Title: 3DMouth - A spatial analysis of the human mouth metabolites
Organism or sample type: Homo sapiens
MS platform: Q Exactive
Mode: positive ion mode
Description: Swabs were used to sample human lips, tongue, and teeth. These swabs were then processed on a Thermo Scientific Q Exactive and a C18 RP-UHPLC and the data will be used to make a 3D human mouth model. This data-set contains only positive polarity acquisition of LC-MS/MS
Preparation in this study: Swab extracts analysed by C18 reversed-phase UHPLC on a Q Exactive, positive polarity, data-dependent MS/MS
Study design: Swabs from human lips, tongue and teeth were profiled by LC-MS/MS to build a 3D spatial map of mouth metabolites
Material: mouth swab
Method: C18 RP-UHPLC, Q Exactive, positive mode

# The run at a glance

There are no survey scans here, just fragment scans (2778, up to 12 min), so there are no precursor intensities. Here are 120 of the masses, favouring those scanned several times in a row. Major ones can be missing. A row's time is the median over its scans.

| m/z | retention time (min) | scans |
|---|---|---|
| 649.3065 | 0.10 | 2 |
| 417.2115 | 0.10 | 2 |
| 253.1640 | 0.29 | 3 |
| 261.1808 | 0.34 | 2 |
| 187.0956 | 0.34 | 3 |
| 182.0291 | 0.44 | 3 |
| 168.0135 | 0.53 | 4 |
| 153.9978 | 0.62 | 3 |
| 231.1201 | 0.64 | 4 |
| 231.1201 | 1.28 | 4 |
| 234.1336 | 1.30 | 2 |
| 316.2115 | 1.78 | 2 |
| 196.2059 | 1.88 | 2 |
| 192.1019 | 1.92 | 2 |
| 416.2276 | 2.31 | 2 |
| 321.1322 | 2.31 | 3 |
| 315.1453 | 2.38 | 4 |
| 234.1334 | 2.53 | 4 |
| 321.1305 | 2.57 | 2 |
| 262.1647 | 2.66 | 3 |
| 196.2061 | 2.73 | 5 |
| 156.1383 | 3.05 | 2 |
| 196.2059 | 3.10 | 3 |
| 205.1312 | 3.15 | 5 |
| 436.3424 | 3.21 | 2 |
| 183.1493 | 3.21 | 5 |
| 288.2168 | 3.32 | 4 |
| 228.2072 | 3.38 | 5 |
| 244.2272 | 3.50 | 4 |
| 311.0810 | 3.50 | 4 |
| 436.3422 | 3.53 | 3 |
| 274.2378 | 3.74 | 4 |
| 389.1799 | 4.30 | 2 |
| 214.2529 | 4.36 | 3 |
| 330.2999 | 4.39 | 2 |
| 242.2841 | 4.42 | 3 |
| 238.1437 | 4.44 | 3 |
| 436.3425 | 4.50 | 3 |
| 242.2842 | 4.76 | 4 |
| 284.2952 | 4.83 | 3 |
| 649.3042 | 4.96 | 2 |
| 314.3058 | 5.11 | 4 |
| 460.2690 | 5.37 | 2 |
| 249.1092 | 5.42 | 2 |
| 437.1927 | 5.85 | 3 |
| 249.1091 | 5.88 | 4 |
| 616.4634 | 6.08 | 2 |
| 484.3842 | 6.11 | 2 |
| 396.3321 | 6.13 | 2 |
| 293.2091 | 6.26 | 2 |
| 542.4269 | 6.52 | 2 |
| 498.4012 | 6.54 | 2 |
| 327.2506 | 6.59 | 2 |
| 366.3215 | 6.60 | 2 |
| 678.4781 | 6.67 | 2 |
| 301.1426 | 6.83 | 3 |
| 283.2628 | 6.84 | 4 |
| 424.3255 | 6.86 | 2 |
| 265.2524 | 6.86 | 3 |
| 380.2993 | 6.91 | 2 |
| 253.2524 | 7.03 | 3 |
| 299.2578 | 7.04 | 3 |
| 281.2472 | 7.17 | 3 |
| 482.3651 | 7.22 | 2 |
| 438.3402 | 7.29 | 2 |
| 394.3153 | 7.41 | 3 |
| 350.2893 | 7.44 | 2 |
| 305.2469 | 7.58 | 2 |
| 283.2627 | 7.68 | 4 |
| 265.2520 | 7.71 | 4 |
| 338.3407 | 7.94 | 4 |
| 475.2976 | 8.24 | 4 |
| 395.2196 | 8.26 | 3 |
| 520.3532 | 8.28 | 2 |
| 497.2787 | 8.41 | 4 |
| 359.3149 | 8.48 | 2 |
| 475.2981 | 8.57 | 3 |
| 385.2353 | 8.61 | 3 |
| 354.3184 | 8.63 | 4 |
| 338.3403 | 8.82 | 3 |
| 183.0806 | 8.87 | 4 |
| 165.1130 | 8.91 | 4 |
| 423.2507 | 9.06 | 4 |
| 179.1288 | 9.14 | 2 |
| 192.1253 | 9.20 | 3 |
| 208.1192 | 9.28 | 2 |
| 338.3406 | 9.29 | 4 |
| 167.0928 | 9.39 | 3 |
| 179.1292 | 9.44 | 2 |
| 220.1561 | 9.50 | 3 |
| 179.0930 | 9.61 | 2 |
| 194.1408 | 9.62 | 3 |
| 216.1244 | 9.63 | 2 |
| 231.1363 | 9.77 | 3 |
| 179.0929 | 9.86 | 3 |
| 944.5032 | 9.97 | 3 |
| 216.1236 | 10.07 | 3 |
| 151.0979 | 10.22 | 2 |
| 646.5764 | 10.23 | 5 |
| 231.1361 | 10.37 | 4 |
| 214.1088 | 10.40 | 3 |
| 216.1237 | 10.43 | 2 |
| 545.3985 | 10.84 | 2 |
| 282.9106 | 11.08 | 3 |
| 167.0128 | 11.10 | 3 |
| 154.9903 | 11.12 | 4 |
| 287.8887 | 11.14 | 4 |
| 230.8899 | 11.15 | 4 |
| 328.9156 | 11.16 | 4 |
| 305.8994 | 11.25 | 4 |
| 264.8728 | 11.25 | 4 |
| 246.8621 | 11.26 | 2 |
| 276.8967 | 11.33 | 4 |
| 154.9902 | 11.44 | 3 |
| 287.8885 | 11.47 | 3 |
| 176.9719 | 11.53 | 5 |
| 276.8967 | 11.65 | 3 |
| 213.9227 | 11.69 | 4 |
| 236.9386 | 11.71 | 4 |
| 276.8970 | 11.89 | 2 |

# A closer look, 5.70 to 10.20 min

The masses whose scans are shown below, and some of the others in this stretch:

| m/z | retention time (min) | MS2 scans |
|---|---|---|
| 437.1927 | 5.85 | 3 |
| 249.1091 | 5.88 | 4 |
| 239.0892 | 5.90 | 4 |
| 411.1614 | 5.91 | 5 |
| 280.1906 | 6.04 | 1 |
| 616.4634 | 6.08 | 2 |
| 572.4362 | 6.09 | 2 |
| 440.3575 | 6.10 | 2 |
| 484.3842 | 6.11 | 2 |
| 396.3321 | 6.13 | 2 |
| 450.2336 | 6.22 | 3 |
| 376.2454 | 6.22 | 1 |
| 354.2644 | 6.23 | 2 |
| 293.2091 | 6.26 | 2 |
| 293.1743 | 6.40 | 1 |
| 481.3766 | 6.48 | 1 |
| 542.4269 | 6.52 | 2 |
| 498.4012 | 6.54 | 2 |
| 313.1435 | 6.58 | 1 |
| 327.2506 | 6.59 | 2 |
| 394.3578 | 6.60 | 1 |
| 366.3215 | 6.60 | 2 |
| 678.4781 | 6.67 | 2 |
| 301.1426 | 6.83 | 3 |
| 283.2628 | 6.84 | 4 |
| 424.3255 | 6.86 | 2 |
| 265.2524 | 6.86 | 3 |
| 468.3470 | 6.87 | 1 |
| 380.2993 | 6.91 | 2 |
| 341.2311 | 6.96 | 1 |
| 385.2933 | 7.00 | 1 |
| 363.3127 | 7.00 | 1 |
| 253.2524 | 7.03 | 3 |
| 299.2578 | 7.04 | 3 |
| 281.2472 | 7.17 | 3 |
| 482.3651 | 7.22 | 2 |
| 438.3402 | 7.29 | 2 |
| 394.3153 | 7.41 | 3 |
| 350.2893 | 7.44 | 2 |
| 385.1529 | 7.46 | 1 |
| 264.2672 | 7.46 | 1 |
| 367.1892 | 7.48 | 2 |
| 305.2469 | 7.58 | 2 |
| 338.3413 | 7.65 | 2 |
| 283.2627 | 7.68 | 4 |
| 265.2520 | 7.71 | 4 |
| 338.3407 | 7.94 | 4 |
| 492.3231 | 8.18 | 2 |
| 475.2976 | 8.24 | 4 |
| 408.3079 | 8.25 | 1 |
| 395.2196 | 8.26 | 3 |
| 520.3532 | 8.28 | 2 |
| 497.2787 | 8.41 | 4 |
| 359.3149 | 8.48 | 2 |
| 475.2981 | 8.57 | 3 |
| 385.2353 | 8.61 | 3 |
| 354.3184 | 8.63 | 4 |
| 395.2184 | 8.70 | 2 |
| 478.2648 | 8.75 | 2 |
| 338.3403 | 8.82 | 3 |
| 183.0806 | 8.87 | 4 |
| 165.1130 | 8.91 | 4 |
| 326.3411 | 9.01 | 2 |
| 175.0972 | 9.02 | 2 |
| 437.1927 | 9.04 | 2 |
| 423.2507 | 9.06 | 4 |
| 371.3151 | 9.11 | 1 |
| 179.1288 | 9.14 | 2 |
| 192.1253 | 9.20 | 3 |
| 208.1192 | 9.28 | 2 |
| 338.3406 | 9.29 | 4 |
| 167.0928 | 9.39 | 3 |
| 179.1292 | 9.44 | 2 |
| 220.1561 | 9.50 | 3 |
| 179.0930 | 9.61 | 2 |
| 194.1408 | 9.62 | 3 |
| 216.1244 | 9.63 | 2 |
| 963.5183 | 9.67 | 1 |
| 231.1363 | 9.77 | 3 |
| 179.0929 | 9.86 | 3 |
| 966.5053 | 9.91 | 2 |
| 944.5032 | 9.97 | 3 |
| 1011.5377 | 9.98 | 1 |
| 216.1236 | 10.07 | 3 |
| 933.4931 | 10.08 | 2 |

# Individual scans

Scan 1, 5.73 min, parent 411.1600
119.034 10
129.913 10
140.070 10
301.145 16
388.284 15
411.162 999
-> Ion formula probably C18H28NaO9+. Another ion of the same compound would help confirm this.

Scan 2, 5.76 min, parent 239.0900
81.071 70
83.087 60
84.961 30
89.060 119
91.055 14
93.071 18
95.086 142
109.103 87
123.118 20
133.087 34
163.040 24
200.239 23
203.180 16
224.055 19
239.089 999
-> Tentatively Lactone G (AA-DEG), O=C1CCCCC(=O)OCCOCCO1 (C10H16O5, [M+Na]+). Another ion of the same compound would help confirm this. Confidence 0.58.
Fragment ions:
  239.089 = C10H16NaO5+ (precursor)
  133.087 = C6H13O3+
  109.103 = C8H13+
  95.086 = C7H11+
  93.071 = C7H9+
  91.055 = C7H7+
  89.060 = C4H9O2+
  83.087 = C6H11+
  81.071 = C6H9+

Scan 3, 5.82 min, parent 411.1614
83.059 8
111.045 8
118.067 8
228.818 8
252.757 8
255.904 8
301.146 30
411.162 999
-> Ion formula probably C18H28NaO9+. Another ion of the same compound would help confirm this.

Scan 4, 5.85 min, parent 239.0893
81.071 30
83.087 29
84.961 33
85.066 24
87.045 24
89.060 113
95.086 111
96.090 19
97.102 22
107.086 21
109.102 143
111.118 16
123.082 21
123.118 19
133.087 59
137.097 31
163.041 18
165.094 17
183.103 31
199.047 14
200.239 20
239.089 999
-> Tentatively Lactone G (AA-DEG), O=C1CCCCC(=O)OCCOCCO1 (C10H16O5, [M+Na]+). Another ion of the same compound would help confirm this. Confidence 0.58.
Fragment ions:
  239.089 = C10H16NaO5+ (precursor)
  165.094 = C10H13O2+
  137.097 = C9H13O+
  133.087 = C6H13O3+
  123.082 = C8H11O+
  111.118 = C8H15+
  109.102 = C8H13+
  107.086 = C8H11+
  97.102 = C7H13+
  95.086 = C7H11+
  89.060 = C4H9O2+
  87.045 = C4H7O2+
  85.066 = C5H9O+
  83.087 = C6H11+
  81.071 = C6H9+

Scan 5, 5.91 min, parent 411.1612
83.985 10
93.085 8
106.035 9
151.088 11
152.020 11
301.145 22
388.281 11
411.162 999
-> Ion formula C18H28NaO9+; adduct and structure open. Another ion of the same compound would help confirm this.

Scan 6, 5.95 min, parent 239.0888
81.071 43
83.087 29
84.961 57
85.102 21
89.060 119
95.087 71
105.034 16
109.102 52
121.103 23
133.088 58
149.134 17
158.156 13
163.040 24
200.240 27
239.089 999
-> Tentatively Lactone G (AA-DEG), O=C1CCCCC(=O)OCCOCCO1 (C10H16O5, [M+Na]+). Another ion of the same compound would help confirm this. Confidence 0.58.
Fragment ions:
  239.089 = C10H16NaO5+ (precursor)
  133.088 = C6H13O3+
  121.103 = C9H13+
  109.102 = C8H13+
  105.034 = C7H5O+
  95.087 = C7H11+
  89.060 = C4H9O2+
  85.102 = C6H13+
  83.087 = C6H11+
  81.071 = C6H9+

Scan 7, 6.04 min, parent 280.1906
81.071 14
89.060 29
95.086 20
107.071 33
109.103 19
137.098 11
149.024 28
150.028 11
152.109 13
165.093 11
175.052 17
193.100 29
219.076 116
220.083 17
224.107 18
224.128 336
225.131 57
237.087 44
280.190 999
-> Ion formula C16H26NO3+; adduct and structure open. Confidence 0.99.
Fragment ions:
  280.190 = C16H26NO3+ (precursor)
  224.128 = C12H18NO3+
  149.024 = C8H5O3+
  109.103 = C8H13+
  107.071 = C4H11O3+
  95.086 = C7H11+
  81.071 = C6H9+

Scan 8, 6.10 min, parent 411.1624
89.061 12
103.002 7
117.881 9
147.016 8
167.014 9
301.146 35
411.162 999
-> Ion formula probably C18H28NaO9+. Another ion of the same compound would help confirm this.

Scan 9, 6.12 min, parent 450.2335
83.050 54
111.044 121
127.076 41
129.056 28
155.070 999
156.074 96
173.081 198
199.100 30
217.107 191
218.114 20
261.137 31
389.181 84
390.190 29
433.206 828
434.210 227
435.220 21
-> [M+NH4]+ of C20H32O10, probably 1,4,7,14,17,20-hexaoxacyclohexacosane-8,13,21,26-tetrone, O=C1CCCCC(=O)OCCOCCOC(=O)CCCCC(=O)OCCOCCO1. Confidence 0.74. Likely class: Carboxylic acids and derivatives.
Fragment ions:
  433.206 = C20H33O10+
  389.181 = C18H29O9+
  217.107 = C10H17O5+
  173.081 = C8H13O4+
  155.070 = C8H11O3+
  127.076 = C7H11O2+
  111.044 = C6H7O2+
  83.050 = C5H7O+
Ranked candidates for C20H32O10 [M+NH4]+:
  1,4,7,14,17,20-hexaoxacyclohexacosane-8,13,21,26-tetrone, O=C1CCCCC(=O)OCCOCCOC(=O)CCCCC(=O)OCCOCCO1 0.74
  not listed 0.26

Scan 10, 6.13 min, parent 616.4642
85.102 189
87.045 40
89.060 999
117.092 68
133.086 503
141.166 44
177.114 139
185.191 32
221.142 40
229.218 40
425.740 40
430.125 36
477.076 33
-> Tentatively CCCCCCCCCCOCCOCCOCCOCCOCCOCCOCCOCCOCCOCCO or a related isomer (C30H62O11, [M+NH4]+). Confidence 0.61. Likely class: Organooxygen compounds.
Fragment ions:
  229.218 = C14H29O2+
  177.114 = C8H17O4+
  141.166 = C10H21+
  133.086 = C6H13O3+
  117.092 = C6H13O2+
  89.060 = C4H9O2+
  85.102 = C6H13+

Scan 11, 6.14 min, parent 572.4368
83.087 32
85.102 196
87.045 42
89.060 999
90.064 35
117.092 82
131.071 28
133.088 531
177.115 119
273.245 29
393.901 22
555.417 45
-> Tentatively CCCCCCCCCCOCCOCCOCCOCCOCCOCCOCCOCCOCCO or a related isomer (C28H58O10, [M+NH4]+). Confidence 0.52. Likely class: Organooxygen compounds.
Fragment ions:
  555.417 = C28H59O10+
  177.115 = C8H17O4+
  133.088 = C6H13O3+
  117.092 = C6H13O2+
  89.060 = C4H9O2+
  87.045 = C4H7O2+
  85.102 = C6H13+

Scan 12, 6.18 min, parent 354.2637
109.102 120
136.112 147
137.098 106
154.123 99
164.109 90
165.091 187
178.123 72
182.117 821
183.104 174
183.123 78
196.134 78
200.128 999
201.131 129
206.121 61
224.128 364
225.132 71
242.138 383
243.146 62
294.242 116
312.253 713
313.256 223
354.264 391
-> Ion formula C20H36NO4+; adduct and structure open. Confidence 1.00.
Fragment ions:
  354.264 = C20H36NO4+ (precursor)
  312.253 = C18H34NO3+
  294.242 = C18H32NO2+
  242.138 = C12H20NO4+
  224.128 = C12H18NO3+
  200.128 = C10H18NO3+
  196.134 = C11H18NO2+
  183.104 = C10H15O3+
  182.117 = C10H16NO2+
  178.123 = C11H16NO+
  165.091 = C10H13O2+
  164.109 = C10H14NO+
  154.123 = C9H16NO+
  137.098 = C9H13O+
  136.112 = C9H14N+
  109.102 = C8H13+

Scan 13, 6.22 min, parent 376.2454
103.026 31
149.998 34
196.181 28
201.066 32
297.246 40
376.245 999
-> Ion formula C20H35NNaO4+; adduct and structure open. Another ion of the same compound would help confirm this. Confidence 0.98.
Fragment ions:
  376.245 = C20H35NNaO4+ (precursor)
  297.246 = C18H33O3+

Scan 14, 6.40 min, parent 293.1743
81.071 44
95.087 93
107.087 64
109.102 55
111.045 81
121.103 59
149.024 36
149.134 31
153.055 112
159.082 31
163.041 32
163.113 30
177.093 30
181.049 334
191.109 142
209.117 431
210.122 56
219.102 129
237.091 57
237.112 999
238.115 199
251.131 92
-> C17H25O4+; most likely C17H24O4 as [M+H]+. No structure assigned. Confidence 0.80.
Fragment ions:
  251.131 = C14H19O4+
  237.112 = C13H17O4+
  219.102 = C13H15O3+
  209.117 = C12H17O3+
  191.109 = C12H15O2+
  181.049 = C9H9O4+
  153.055 = C8H9O3+
  121.103 = C9H13+
  111.045 = C6H7O2+
  109.102 = C8H13+
  107.087 = C8H11+
  95.087 = C7H11+
  81.071 = C6H9+

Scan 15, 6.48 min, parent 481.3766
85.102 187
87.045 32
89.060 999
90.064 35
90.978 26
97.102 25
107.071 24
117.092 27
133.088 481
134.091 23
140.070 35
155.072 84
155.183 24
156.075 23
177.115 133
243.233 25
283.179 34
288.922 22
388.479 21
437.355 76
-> C25H53O8+; most likely C25H52O8 as [M+H]+. No structure assigned. Confidence 0.93. Likely class: Organooxygen compounds.
Fragment ions:
  177.115 = C8H17O4+
  155.072 = C8H11O3+
  133.088 = C6H13O3+
  89.060 = C4H9O2+
  85.102 = C6H13+

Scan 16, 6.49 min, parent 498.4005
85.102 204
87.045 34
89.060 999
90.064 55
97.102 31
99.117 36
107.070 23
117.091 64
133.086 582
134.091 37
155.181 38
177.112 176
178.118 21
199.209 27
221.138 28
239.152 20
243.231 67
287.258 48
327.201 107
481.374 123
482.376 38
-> Comes out with scan 15, and the two masses fit one molecule, C25H52O8, as [M+H]+ there and [M+NH4]+ here. Tentatively CCCCCCCCCCCOCCOCCOCCOCCOCCOCCOCCO or a related isomer (C25H52O8, [M+NH4]+). Confidence 0.56. Likely class: Organooxygen compounds.
Fragment ions:
  481.374 = C25H53O8+
  327.201 = C14H31O8+
  243.231 = C15H31O2+
  177.112 = C8H17O4+
  133.086 = C6H13O3+
  117.091 = C6H13O2+
  89.060 = C4H9O2+
  85.102 = C6H13+

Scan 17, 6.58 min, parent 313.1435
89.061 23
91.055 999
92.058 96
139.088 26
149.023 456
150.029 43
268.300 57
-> Benzyl butyl phthalate, CCCCOC(=O)c1ccccc1C(=O)OCc1ccccc1 or a close isomer (C19H20O4, [M+H]+). Confidence 0.96. Likely class: Benzene and substituted derivatives.
Fragment ions:
  149.023 = C8H5O3+
  91.055 = C7H7+

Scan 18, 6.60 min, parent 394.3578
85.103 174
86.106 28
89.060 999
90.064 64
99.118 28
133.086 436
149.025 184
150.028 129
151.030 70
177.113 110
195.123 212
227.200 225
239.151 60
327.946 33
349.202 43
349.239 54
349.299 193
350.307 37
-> C21H48NO5+; most likely C21H44O5 as [M+NH4]+. No structure assigned. Confidence 0.97. Likely class: Organooxygen compounds.
Fragment ions:
  349.299 = C19H41O5+
  195.123 = C8H19O5+
  85.103 = C6H13+
Ranked candidates for C21H44O5 [M+NH4]+:
  2-[2-[2-(2-tridecoxyethoxy)ethoxy]ethoxy]ethanol, CCCCCCCCCCCCCOCCOCCOCCOCCO 0.49
  not listed 0.51

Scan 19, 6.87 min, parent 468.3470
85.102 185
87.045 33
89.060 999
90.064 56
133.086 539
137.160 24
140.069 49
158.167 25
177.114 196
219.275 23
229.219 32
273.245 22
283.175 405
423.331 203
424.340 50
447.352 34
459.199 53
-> Small ions: 89.060 C4H9O2+, 85.102 C6H13+. Commonly read as 89.060 (polyethylene glycol unit), though other structures fit.

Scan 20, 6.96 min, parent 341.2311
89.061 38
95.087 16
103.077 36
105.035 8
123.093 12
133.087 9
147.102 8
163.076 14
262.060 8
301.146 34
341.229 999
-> C17H34NaO5+; most likely C17H34O5 as [M+Na]+. No structure assigned. Confidence 0.92. Likely class: Carboxylic acids and derivatives. Another ion of the same compound would help confirm this.
Fragment ions:
  341.229 = C17H34NaO5+ (precursor)
  147.102 = C7H15O3+
  105.035 = C7H5O+
  103.077 = C5H11O2+
  95.087 = C7H11+

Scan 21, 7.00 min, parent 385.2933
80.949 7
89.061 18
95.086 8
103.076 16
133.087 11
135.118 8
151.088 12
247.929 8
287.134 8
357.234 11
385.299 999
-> C20H42NaO5+; most likely C20H42O5 as [M+Na]+. No structure assigned. Confidence 0.92. Likely class: Organooxygen compounds. Another ion of the same compound would help confirm this.
Fragment ions:
  135.118 = C10H15+
  103.076 = C5H11O2+
  95.086 = C7H11+

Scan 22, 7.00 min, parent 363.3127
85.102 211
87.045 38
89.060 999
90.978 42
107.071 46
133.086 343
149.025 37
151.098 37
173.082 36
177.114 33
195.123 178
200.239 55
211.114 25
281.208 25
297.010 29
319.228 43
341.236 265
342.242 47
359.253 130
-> Appears at about the same time as scan 21, and together they fit one molecule, C20H42O5, as [M+Na]+ there and [M+H]+ here. So this ion is probably C20H43O5+.
Fragment ions:
  195.123 = C8H19O5+
  107.071 = C4H11O3+
  85.102 = C6H13+

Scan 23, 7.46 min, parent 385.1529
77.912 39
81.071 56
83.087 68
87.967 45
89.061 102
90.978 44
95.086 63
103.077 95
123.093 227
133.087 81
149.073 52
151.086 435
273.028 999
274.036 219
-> Tentatively 2-Ethylhexyl diphenyl phosphate, CCCCC(CC)COP(=O)(Oc1ccccc1)Oc1ccccc1 or a related isomer (C20H27O4P, [M+Na]+). Confidence 0.57.
Fragment ions:
  273.028 = C12H11NaO4P+
  95.086 = C7H11+
  83.087 = C6H11+
  81.071 = C6H9+
Ranked candidates for C20H27O4P [M+Na]+:
  2-Ethylhexyl diphenyl phosphate, CCCCC(CC)COP(=O)(Oc1ccccc1)Oc1ccccc1 0.43
  not listed 0.57

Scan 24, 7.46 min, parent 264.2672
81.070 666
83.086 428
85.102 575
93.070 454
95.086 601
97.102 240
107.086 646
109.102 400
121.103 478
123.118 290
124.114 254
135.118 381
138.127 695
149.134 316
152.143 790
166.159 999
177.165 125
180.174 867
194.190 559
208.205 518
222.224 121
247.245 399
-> Ion formula C18H34N+; adduct and structure open. Confidence 1.00. Likely class: Organonitrogen compounds.
Fragment ions:
  247.245 = C18H31+
  222.224 = C15H28N+
  208.205 = C14H26N+
  194.190 = C13H24N+
  180.174 = C12H22N+
  177.165 = C13H21+
  166.159 = C11H20N+
  152.143 = C10H18N+
  149.134 = C11H17+
  138.127 = C9H16N+
  135.118 = C10H15+
  124.114 = C8H14N+
  123.118 = C9H15+
  121.103 = C9H13+
  109.102 = C8H13+
  107.086 = C8H11+
  97.102 = C7H13+
  95.086 = C7H11+
  93.070 = C7H9+
  85.102 = C6H13+
  83.086 = C6H11+
  81.070 = C6H9+

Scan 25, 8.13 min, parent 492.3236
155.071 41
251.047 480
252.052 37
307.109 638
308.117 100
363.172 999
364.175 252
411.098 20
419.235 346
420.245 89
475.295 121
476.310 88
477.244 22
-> Tentatively bis(2,4-ditert-butylphenyl) hydrogen phosphate, CC(C)(C)c1ccc(OP(=O)(O)Oc2ccc(C(C)(C)C)cc2C(C)(C)C)c(C(C)(C)C)c1 (C28H43O4P, [M+NH4]+). Confidence 0.64. Likely class: Organic phosphoric acids and derivatives.
Fragment ions:
  475.295 = C28H44O4P+
  419.235 = C24H36O4P+
  363.172 = C20H28O4P+
  307.109 = C16H20O4P+
  251.047 = C12H12O4P+
Ranked candidates for C28H43O4P [M+NH4]+:
  bis(2,4-ditert-butylphenyl) hydrogen phosphate, CC(C)(C)c1ccc(OP(=O)(O)Oc2ccc(C(C)(C)C)cc2C(C)(C)C)c(C(C)(C)C)c1 0.64
  bis(2,6-ditert-butylphenyl) hydrogen phosphate, CC(C)(C)c1cccc(C(C)(C)C)c1OP(=O)(O)Oc1c(C(C)(C)C)cccc1C(C)(C)C 0.04
  bis(3,5-ditert-butylphenyl) hydrogen phosphate, CC(C)(C)c1cc(OP(=O)(O)Oc2cc(C(C)(C)C)cc(C(C)(C)C)c2)cc(C(C)(C)C)c1 0.03
  not listed 0.29

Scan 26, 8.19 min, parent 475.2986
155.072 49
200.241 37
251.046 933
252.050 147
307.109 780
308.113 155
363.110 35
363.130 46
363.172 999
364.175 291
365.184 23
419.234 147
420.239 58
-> Elutes with scan 25, and together they fit one molecule, C28H43O4P, as [M+NH4]+ there and [M+H]+ here. So this ion is probably C28H44O4P+.
Fragment ions:
  419.234 = C24H36O4P+
  363.172 = C20H28O4P+
  307.109 = C16H20O4P+
  251.046 = C12H12O4P+

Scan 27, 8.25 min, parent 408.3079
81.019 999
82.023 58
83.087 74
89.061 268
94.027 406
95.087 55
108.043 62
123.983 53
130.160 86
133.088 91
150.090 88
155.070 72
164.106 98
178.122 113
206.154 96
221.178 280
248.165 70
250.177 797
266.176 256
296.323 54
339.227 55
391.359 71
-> Small ions: 130.160 C8H20N+, 95.087 C7H11+, 89.061 C4H9O2+, 83.087 C6H11+. Commonly read as 89.061 (polyethylene glycol unit), though other structures fit.

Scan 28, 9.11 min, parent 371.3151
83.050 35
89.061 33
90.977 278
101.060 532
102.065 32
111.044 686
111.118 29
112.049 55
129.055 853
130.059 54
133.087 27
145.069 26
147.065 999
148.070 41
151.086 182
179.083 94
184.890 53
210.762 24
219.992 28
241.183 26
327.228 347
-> C22H42O4, [M+H]+: Di(2-ethylhexyl) adipate or an isomer (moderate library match). CCCCC(CC)COC(=O)CCCCC(=O)OCC(CC)CCCC. (Lipids and lipid-like molecules > Fatty Acyls).
Fragment ions:
  241.183 = C14H25O3+
  147.065 = C6H11O4+
  129.055 = C6H9O3+
  111.044 = C6H7O2+
  101.060 = C5H9O2+
  83.050 = C5H7O+

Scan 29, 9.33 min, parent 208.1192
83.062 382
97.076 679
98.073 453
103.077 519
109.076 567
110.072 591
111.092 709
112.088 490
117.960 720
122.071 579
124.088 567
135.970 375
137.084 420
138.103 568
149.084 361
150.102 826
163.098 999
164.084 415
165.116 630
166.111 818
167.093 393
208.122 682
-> Ion formula C9H14N5O+; adduct and structure open. Another ion of the same compound would help confirm this. Confidence 0.91.
Fragment ions:
  208.122 = C9H14N5O+ (precursor)
  167.093 = C7H11N4O+
  165.116 = C8H13N4+
  164.084 = C8H10N3O+
  163.098 = C8H11N4+
  150.102 = C8H12N3+
  149.084 = C7H9N4+
  138.103 = C7H12N3+
  137.084 = C6H9N4+
  124.088 = C6H10N3+
  122.071 = C6H8N3+
  112.088 = C5H10N3+
  111.092 = C6H11N2+
  110.072 = C5H8N3+
  109.076 = C6H9N2+
  98.073 = C4H8N3+
  97.076 = C5H9N2+
  83.062 = C4H7N2+

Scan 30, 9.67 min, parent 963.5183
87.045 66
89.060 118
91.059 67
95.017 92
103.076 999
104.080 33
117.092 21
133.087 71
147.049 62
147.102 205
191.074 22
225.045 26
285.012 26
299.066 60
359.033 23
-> Small ions: 89.060 C4H9O2+, 87.045 C4H7O2+.

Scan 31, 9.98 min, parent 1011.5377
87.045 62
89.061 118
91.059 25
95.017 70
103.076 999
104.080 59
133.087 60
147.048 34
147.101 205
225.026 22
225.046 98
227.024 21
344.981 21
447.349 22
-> Small ions: 89.061 C4H9O2+, 87.045 C4H7O2+.

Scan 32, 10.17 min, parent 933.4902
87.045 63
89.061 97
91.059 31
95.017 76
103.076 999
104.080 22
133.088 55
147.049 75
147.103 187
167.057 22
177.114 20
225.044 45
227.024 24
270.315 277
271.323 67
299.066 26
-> Small ions: 89.061 C4H9O2+, 87.045 C4H7O2+.

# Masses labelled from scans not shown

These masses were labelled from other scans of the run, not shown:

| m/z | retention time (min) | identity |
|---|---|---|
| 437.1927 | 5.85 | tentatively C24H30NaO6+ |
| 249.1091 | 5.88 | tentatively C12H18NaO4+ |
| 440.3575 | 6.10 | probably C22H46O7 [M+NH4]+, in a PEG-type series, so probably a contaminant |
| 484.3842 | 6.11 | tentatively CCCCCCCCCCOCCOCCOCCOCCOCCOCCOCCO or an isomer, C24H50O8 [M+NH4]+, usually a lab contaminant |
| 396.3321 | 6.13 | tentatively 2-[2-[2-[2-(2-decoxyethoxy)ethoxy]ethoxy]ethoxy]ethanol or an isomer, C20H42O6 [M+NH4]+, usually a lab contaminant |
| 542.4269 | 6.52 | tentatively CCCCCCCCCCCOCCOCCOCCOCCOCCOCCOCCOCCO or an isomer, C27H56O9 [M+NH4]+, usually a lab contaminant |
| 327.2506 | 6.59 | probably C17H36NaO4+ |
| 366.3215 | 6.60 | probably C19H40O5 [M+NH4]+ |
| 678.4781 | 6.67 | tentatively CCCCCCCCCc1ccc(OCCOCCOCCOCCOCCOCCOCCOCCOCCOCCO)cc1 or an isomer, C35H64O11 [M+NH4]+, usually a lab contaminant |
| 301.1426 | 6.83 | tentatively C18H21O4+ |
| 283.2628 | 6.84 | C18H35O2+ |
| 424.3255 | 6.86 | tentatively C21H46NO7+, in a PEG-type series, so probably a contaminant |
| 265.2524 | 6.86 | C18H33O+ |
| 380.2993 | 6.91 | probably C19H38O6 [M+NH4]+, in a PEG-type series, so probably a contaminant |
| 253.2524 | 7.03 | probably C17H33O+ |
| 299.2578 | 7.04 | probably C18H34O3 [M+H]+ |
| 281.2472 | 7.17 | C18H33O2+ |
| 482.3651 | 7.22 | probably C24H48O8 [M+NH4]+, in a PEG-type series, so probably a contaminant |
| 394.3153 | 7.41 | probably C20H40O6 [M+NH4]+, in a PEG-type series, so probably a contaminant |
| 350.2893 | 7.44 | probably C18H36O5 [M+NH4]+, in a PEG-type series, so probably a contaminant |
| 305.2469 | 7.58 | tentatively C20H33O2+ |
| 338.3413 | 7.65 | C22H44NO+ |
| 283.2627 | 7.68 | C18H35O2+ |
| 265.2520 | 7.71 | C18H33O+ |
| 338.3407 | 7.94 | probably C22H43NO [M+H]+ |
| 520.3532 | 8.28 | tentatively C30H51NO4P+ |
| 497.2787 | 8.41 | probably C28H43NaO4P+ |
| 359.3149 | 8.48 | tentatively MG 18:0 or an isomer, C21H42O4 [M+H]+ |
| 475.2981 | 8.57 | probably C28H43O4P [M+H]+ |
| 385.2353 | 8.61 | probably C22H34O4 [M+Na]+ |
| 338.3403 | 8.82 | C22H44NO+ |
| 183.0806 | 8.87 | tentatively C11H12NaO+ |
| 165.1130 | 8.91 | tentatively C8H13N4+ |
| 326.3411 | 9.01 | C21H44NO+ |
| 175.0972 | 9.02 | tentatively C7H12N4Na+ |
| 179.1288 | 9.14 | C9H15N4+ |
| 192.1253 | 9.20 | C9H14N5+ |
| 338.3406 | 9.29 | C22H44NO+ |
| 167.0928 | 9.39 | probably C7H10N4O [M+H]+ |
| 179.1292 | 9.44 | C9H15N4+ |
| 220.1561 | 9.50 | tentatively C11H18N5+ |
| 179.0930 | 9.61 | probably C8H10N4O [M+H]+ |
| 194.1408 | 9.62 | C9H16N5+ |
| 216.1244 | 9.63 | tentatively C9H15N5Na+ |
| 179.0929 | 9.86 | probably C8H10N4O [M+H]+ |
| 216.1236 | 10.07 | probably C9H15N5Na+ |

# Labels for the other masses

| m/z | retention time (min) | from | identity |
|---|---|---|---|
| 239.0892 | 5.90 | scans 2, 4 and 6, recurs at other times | tentatively Lactone G (AA-DEG), C10H16O5 [M+Na]+, usually a lab contaminant (perhaps background, or a peak's tail) |
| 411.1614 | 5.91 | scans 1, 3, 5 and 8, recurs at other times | tentatively C18H28NaO9+ (perhaps background, or a peak's tail) |
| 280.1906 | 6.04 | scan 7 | C16H26NO3+ |
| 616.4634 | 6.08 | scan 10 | tentatively CCCCCCCCCCOCCOCCOCCOCCOCCOCCOCCOCCOCCOCCO or an isomer, C30H62O11 [M+NH4]+, usually a lab contaminant |
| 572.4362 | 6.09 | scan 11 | tentatively CCCCCCCCCCOCCOCCOCCOCCOCCOCCOCCOCCOCCO or an isomer, C28H58O10 [M+NH4]+, usually a lab contaminant |
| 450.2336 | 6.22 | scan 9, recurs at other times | likely 1,4,7,14,17,20-hexaoxacyclohexacosane-8,13,21,26-tetrone, C20H32O10 [M+NH4]+, usually a lab contaminant (perhaps background, or a peak's tail) |
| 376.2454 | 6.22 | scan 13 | probably C20H35NNaO4+ |
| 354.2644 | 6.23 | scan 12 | C20H36NO4+ |
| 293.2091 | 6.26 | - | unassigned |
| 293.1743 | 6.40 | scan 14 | probably C17H24O4 [M+H]+ |
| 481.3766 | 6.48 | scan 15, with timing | probably [M+H]+ of the molecule that gives 498.4012 (tentatively CCCCCCCCCCCOCCOCCOCCOCCOCCOCCOCCO or an isomer), usually a lab contaminant |
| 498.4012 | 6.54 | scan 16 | tentatively CCCCCCCCCCCOCCOCCOCCOCCOCCOCCOCCO or an isomer, C25H52O8 [M+NH4]+, usually a lab contaminant |
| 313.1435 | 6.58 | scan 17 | Benzyl butyl phthalate or an isomer, C19H20O4 [M+H]+, usually a lab contaminant |
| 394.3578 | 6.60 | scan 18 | probably C21H44O5 [M+NH4]+ |
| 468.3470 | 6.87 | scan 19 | unassigned |
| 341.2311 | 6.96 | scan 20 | probably C17H34O5 [M+Na]+ |
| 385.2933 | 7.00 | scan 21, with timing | probably [M+Na]+ of the molecule that gives 363.3127 (C20H42O5) |
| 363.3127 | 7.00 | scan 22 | probably C20H42O5 [M+H]+ |
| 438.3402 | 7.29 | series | probably a PEG-type polymer or detergent, in a series with steps of C2H4O |
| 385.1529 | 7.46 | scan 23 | tentatively 2-Ethylhexyl diphenyl phosphate or an isomer, C20H27O4P [M+Na]+, usually a lab contaminant |
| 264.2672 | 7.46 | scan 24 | C18H34N+ |
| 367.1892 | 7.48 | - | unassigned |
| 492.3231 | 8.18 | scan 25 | tentatively bis(2,4-ditert-butylphenyl) hydrogen phosphate, C28H43O4P [M+NH4]+, usually a lab contaminant |
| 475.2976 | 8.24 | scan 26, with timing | probably [M+H]+ of the molecule that gives 492.3231 (C28H43O4P), usually a lab contaminant |
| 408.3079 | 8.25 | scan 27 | unassigned |
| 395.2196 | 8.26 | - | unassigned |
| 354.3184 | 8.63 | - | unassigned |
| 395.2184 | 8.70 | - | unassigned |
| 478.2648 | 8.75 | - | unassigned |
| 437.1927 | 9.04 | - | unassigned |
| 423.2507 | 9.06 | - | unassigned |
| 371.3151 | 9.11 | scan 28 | tentatively Di(2-ethylhexyl) adipate or an isomer, C22H42O4 [M+H]+, usually a lab contaminant |
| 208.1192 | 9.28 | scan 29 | probably C9H14N5O+ |
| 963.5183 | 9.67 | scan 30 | unassigned |
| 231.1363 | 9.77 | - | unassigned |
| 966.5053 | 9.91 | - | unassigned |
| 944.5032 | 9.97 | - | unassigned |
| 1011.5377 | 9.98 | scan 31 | unassigned |
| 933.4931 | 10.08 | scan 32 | unassigned |

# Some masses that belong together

- At 6.54 min, 2 masses probably come from one molecule, tentatively CCCCCCCCCCCOCCOCCOCCOCCOCCOCCOCCO or an isomer (C25H52O8), usually a lab contaminant: 498.4012 [M+NH4]+ and 481.3766 [M+H]+.
- At 7.00 min, 2 masses probably come from one molecule, C20H42O5: 363.3127 [M+H]+ and 385.2933 [M+Na]+.
- At 8.18 min, 2 masses probably come from one molecule, tentatively bis(2,4-ditert-butylphenyl) hydrogen phosphate (C28H43O4P), usually a lab contaminant: 492.3231 [M+NH4]+ and 475.2976 [M+H]+.